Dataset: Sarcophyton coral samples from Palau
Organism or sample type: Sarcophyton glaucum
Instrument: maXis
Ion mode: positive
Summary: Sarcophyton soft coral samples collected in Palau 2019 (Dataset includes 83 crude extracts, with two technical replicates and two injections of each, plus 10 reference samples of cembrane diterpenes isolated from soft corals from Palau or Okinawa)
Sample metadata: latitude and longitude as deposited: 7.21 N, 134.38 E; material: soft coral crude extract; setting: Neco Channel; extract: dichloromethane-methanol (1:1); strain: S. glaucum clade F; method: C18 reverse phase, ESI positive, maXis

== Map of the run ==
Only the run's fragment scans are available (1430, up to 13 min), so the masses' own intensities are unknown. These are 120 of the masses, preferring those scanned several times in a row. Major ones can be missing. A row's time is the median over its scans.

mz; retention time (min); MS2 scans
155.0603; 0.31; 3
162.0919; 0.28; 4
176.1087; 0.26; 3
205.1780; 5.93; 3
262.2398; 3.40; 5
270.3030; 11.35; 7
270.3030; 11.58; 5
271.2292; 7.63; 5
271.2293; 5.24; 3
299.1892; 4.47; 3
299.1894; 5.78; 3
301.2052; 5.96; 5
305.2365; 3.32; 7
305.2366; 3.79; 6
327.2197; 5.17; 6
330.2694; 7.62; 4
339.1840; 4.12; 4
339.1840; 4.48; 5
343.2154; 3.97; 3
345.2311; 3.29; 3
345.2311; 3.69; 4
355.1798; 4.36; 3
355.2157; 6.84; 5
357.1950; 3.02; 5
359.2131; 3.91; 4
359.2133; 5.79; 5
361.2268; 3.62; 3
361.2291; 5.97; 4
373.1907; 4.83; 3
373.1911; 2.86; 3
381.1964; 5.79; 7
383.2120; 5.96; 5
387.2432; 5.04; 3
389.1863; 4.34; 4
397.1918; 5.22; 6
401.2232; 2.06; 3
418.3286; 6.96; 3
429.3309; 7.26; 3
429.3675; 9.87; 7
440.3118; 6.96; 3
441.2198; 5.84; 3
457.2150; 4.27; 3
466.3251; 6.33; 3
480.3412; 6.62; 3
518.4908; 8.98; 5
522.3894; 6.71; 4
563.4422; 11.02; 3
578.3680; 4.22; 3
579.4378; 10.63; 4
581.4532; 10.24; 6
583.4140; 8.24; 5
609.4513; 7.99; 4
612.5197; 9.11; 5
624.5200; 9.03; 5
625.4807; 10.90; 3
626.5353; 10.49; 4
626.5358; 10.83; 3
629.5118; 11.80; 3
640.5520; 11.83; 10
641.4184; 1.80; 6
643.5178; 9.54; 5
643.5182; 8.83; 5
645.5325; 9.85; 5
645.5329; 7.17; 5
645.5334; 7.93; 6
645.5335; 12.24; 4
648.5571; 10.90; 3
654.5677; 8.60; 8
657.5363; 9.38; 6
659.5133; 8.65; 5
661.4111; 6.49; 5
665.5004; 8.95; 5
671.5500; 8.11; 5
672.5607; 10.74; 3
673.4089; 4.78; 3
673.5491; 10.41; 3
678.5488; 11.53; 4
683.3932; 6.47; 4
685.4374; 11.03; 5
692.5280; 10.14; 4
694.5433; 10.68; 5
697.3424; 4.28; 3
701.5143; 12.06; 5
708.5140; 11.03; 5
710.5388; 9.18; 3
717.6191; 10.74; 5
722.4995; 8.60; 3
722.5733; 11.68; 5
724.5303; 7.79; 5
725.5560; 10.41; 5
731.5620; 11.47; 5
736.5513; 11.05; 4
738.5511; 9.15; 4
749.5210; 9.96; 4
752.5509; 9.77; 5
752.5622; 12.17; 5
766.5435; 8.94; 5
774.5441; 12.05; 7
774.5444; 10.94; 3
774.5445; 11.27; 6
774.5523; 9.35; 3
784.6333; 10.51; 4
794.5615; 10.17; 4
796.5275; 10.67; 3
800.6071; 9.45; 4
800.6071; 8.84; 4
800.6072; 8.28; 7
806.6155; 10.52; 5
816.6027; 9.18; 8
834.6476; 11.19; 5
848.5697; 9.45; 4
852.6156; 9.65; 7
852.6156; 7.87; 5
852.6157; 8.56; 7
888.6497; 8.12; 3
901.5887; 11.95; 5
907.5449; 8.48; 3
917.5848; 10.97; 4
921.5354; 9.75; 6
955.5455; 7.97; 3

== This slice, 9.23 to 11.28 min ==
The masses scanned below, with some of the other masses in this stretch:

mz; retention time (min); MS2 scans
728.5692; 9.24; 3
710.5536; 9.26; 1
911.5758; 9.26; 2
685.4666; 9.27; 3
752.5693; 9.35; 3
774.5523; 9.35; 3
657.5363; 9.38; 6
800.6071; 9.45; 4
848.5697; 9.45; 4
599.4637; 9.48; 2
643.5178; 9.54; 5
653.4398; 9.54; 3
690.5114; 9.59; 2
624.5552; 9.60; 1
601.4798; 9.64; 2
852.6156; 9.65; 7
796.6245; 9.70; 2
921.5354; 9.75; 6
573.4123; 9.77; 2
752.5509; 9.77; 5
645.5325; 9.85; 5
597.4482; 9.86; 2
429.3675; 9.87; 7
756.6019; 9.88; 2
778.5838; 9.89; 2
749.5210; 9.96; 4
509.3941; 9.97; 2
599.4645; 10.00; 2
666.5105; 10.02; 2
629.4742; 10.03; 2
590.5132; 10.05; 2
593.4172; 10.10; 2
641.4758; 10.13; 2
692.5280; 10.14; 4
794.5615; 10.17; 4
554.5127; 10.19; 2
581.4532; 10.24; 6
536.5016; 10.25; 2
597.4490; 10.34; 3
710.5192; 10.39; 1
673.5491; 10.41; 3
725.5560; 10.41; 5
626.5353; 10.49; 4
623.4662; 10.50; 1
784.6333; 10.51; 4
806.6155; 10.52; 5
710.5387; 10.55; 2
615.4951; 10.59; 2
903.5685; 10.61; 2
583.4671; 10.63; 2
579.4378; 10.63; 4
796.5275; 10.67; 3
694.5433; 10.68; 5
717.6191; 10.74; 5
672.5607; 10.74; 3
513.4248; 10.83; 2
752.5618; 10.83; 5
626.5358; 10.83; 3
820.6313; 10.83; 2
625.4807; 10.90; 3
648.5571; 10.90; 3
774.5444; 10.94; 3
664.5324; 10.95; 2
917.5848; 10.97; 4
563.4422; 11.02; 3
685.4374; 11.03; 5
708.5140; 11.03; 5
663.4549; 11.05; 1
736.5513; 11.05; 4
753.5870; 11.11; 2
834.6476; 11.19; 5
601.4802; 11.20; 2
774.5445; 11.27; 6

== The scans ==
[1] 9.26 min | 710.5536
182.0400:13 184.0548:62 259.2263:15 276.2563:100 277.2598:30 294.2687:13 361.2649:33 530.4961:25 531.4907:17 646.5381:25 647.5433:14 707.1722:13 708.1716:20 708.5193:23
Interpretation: No formula scored well. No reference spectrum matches.

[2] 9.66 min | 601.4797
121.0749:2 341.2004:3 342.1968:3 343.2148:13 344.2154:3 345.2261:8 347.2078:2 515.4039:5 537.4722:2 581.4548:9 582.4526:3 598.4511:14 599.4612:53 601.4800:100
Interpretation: Formula candidates: C33H65N2O7+, score 0.11. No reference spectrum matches.

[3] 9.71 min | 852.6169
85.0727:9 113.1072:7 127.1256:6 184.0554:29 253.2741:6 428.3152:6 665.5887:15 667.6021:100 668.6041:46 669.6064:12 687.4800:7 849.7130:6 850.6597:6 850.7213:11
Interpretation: Best ion formula, uncertain: C48H87NO9P+. Estimated probability 0.52.
Peak assignments:
  428.3152 C27H42NO3+
  665.5887 C45H77O3+
  667.6021 C45H79O3+

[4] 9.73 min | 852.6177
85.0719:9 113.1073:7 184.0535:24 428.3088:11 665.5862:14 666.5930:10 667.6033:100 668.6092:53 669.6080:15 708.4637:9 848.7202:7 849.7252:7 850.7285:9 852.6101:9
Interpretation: Best ion formula, uncertain: C48H87NO9P+. Estimated probability 0.52.
Peak assignments:
  666.5930 C41H81NO3P+
  667.6033 C45H79O3+
  668.6092 C41H83NO3P+
  852.6101 C48H87NO9P+ precursor

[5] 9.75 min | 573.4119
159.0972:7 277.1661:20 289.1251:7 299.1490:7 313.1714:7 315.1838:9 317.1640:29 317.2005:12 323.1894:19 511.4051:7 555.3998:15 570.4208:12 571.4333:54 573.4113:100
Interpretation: Precursor loses H2O to 555.3998. No formula scored well. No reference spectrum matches.

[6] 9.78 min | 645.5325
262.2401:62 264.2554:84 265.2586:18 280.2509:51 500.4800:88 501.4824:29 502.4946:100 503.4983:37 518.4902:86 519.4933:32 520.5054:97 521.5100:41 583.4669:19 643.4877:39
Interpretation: No formula scored well. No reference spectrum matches.

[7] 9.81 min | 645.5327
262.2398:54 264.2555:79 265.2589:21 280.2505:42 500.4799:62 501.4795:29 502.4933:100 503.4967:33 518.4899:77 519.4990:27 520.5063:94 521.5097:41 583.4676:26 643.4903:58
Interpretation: Formula candidates: C38H69N4O4+, score 0.18. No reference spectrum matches.

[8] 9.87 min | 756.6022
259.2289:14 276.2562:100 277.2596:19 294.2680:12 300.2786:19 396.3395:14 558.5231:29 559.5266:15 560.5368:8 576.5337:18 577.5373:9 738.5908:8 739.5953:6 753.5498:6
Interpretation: Best ion formula, uncertain: C43H82NO9+. This scan alone may not settle the call. Much of the strong signal is not assigned to this ion.

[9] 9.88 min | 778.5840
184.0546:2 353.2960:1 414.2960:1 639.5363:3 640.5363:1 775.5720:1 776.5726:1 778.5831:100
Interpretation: Best ion formula, uncertain: C43H81NNaO9+. Another ion of the same compound would help confirm this.

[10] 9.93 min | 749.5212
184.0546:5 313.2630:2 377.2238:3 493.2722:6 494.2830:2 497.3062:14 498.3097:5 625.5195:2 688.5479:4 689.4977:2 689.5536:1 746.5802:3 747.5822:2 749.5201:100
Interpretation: Precursor loses C2H4O2 to 689.4977. No formula scored well. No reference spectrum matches.

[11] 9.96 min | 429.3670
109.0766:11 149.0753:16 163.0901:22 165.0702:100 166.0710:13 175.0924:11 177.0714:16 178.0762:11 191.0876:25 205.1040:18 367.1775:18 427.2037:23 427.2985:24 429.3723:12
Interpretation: Low-mass fragments fit 165.0702 C13H9+, 109.0766 C6H9N2+. Formula candidates: C20H45N8O2+, score 0.10. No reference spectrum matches.

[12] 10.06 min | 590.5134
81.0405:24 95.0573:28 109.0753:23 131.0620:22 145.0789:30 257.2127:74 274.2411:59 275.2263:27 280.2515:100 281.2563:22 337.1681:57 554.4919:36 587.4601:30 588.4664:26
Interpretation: Precursor loses 2 H2O to 554.4919. No formula scored well. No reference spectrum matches.

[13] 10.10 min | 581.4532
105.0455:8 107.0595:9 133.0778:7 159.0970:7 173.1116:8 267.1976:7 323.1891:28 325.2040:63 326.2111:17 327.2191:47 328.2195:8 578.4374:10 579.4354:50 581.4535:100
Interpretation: No formula scored well. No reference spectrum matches.

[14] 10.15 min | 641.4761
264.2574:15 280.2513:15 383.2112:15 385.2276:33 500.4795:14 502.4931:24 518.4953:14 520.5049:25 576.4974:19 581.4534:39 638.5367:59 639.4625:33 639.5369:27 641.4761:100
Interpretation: Best ion formula, uncertain: C38H66NaO6+. Much of the strong signal is not assigned to this ion.

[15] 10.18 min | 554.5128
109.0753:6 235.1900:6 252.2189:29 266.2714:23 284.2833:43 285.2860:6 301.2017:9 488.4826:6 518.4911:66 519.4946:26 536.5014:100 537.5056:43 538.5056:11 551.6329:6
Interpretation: Precursor loses H2O to 536.5014, 2 H2O to 518.4911. No formula scored well. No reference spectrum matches.

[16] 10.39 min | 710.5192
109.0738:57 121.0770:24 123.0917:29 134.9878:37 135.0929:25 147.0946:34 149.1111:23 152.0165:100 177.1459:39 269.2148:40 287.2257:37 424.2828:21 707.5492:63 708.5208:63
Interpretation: Low-mass fragments fit 123.0917 C7H11N2+. No formula scored well. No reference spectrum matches.

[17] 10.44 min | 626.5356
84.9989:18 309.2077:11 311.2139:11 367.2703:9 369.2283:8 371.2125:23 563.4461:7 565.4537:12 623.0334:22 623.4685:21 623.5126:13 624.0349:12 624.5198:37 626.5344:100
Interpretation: No formula scored well. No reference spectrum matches.

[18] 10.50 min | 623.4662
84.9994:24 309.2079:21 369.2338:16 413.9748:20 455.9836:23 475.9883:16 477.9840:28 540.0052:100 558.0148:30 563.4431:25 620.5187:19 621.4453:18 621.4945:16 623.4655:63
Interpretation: Precursor loses C2H4O2 to 563.4431. No formula scored well. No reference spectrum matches.

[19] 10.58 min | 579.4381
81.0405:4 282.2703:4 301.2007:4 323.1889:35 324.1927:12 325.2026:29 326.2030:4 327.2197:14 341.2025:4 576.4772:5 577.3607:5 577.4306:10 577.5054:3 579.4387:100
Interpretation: No formula scored well. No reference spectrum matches.

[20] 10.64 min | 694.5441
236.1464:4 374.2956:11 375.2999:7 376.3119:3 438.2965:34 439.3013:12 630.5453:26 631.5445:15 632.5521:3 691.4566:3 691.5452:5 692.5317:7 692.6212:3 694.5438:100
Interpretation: Reads as inorganic or metal-containing ion. This scan alone may not settle the call. Estimated probability 0.77.

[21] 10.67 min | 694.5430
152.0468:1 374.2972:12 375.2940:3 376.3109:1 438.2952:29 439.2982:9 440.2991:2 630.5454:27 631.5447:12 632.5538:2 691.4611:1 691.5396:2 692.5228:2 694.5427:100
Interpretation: Reads as inorganic or metal-containing ion. This scan alone may not settle the call. Estimated probability 0.75.

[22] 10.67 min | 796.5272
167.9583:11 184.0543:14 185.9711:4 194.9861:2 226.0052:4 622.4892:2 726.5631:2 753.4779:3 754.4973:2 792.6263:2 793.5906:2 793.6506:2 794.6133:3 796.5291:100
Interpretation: Best ion formula, uncertain: C45H76NNaO7P+. Another ion of the same compound would help confirm this.

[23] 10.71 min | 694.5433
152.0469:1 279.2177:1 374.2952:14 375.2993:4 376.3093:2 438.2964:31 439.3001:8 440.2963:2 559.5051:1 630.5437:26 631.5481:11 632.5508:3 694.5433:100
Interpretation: Reads as inorganic or metal-containing ion. This scan alone may not settle the call. Estimated probability 0.77.

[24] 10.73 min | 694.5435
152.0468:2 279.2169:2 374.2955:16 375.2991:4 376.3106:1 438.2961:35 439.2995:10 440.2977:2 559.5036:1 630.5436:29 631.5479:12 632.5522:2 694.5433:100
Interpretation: Reads as inorganic or metal-containing ion. This scan alone may not settle the call. Estimated probability 0.78.

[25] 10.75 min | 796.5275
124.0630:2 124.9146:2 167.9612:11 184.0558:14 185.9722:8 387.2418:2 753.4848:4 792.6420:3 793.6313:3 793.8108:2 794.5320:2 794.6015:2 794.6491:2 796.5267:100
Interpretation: Best ion formula, uncertain: C45H76NNaO7P+. Another ion of the same compound would help confirm this.

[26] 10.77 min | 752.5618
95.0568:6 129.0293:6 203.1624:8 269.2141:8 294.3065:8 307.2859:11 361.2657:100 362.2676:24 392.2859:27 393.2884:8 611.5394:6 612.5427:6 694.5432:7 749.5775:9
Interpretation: No formula scored well. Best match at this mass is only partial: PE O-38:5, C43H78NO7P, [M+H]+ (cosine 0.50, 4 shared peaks).

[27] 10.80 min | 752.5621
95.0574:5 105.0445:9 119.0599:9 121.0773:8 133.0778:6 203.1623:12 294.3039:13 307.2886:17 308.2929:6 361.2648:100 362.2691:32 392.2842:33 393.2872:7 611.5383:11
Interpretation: Low-mass fragments fit 119.0599 C7H7N2+, 105.0445 C6H5N2+. No formula scored well. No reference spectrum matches.

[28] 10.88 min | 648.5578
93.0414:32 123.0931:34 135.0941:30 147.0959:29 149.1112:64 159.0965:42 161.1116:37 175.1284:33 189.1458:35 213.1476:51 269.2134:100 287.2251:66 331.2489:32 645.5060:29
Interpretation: No formula scored well. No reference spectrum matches.

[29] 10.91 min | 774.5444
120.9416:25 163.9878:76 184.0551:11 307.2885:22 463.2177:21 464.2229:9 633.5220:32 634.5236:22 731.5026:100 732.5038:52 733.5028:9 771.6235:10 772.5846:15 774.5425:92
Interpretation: Best ion formula, uncertain: C45H77NO7P+. This scan alone may not settle the call. Estimated probability 0.72.
Peak assignments:
  731.5026 C43H72O7P+
  774.5425 C45H77NO7P+ precursor

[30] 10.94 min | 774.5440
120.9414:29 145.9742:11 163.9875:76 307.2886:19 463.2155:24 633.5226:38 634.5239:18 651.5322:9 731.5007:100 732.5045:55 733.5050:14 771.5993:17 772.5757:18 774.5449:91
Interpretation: Best ion formula, uncertain: C45H77NO7P+. This scan alone may not settle the call.

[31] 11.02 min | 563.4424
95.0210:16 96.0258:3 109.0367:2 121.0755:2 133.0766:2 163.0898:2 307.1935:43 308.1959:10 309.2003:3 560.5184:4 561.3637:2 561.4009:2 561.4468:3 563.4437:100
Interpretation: Low-mass fragments fit 133.0766 C8H9N2+, 121.0755 C7H9N2+. No formula scored well. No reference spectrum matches.

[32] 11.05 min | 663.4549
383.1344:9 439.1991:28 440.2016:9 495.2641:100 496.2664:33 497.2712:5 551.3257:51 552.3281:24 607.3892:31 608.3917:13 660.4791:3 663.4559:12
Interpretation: Level 2: Tris(2,4-di-tert-butylphenyl)phosphate | C42H63O4P | [M+H]+ | CC(C)(C)c1ccc(OP(=O)(Oc2ccc(C(C)(C)C)cc2C(C)(C)C)Oc2ccc(C(C)(C)C)cc2C(C)(C)C)c(C(C)(C)C)c1. Belongs to Organic acids and derivatives / Organic phosphoric acids and derivatives.
Peak assignments:
  495.2641 C30H40O4P+
  607.3892 C38H56O4P+
  663.4559 C42H64O4P+ precursor

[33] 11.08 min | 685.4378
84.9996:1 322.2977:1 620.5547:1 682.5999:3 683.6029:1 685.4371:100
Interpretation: Comes out with scan 32, and together they fit one molecule, C42H63O4P, as [M+H]+ there and [M+Na]+ here. So this ion is probably C42H63NaO4P+.

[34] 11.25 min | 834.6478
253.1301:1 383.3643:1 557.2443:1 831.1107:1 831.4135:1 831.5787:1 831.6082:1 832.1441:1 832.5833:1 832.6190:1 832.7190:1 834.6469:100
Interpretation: Best ion formula, uncertain: C47H89NNaO9+. Another ion of the same compound would help confirm this.

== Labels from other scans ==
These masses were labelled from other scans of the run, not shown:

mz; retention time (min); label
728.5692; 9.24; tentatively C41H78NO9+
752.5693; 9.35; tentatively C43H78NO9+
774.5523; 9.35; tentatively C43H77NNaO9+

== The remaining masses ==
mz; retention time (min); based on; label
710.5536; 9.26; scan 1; unlabelled
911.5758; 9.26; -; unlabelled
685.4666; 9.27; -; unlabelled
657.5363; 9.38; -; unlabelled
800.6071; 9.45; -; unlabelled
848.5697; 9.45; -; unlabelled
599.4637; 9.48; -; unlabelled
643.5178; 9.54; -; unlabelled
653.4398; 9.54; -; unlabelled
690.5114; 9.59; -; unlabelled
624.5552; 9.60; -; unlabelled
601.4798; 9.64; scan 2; unlabelled
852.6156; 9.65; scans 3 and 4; tentatively C48H87NO9P+
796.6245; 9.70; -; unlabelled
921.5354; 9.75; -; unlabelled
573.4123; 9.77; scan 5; unlabelled
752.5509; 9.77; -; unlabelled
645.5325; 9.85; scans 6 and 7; unlabelled
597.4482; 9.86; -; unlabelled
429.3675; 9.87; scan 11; unlabelled
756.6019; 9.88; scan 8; tentatively C43H82NO9+ (the spectrum may be mixed)
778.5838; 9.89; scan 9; tentatively C43H81NNaO9+
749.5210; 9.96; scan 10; unlabelled
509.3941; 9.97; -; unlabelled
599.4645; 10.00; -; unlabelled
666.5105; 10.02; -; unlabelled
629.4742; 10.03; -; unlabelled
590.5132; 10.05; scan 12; unlabelled
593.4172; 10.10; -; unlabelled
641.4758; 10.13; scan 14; tentatively C38H66NaO6+ (the spectrum may be mixed)
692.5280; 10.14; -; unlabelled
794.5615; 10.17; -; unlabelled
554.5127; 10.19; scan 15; unlabelled
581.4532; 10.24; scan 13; unlabelled
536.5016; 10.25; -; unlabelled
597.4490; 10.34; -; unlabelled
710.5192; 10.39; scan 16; unlabelled
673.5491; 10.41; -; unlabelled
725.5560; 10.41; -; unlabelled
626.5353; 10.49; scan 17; unlabelled
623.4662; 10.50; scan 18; unlabelled
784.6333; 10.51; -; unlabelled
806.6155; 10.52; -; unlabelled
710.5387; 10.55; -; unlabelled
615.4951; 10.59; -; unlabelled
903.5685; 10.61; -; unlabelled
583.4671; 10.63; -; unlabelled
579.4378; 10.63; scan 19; unlabelled
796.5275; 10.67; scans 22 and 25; tentatively C45H76NNaO7P+
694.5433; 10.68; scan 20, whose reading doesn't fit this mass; unlabelled
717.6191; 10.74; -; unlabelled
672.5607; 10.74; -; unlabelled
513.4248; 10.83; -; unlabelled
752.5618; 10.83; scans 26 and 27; unlabelled
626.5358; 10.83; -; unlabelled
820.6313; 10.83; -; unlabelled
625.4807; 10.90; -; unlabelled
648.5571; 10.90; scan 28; unlabelled
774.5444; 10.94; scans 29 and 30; tentatively C45H77NO7P+
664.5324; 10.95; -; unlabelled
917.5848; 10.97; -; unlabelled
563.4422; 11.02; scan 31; unlabelled
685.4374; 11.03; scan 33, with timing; probably [M+Na]+ of the molecule that gives 663.4549 (putatively Tris(2,4-di-tert-butylphenyl)phosphate), usually a lab contaminant
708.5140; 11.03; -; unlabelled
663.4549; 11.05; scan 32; putatively Tris(2,4-di-tert-butylphenyl)phosphate, C42H63O4P [M+H]+, usually a lab contaminant
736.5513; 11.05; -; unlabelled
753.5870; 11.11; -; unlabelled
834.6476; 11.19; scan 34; tentatively C47H89NNaO9+
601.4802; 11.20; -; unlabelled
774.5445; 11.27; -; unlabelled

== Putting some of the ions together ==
- At 11.05 min, 2 masses probably come from one molecule, putatively Tris(2,4-di-tert-butylphenyl)phosphate (C42H63O4P), usually a lab contaminant: 663.4549 [M+H]+ and 685.4374 [M+Na]+.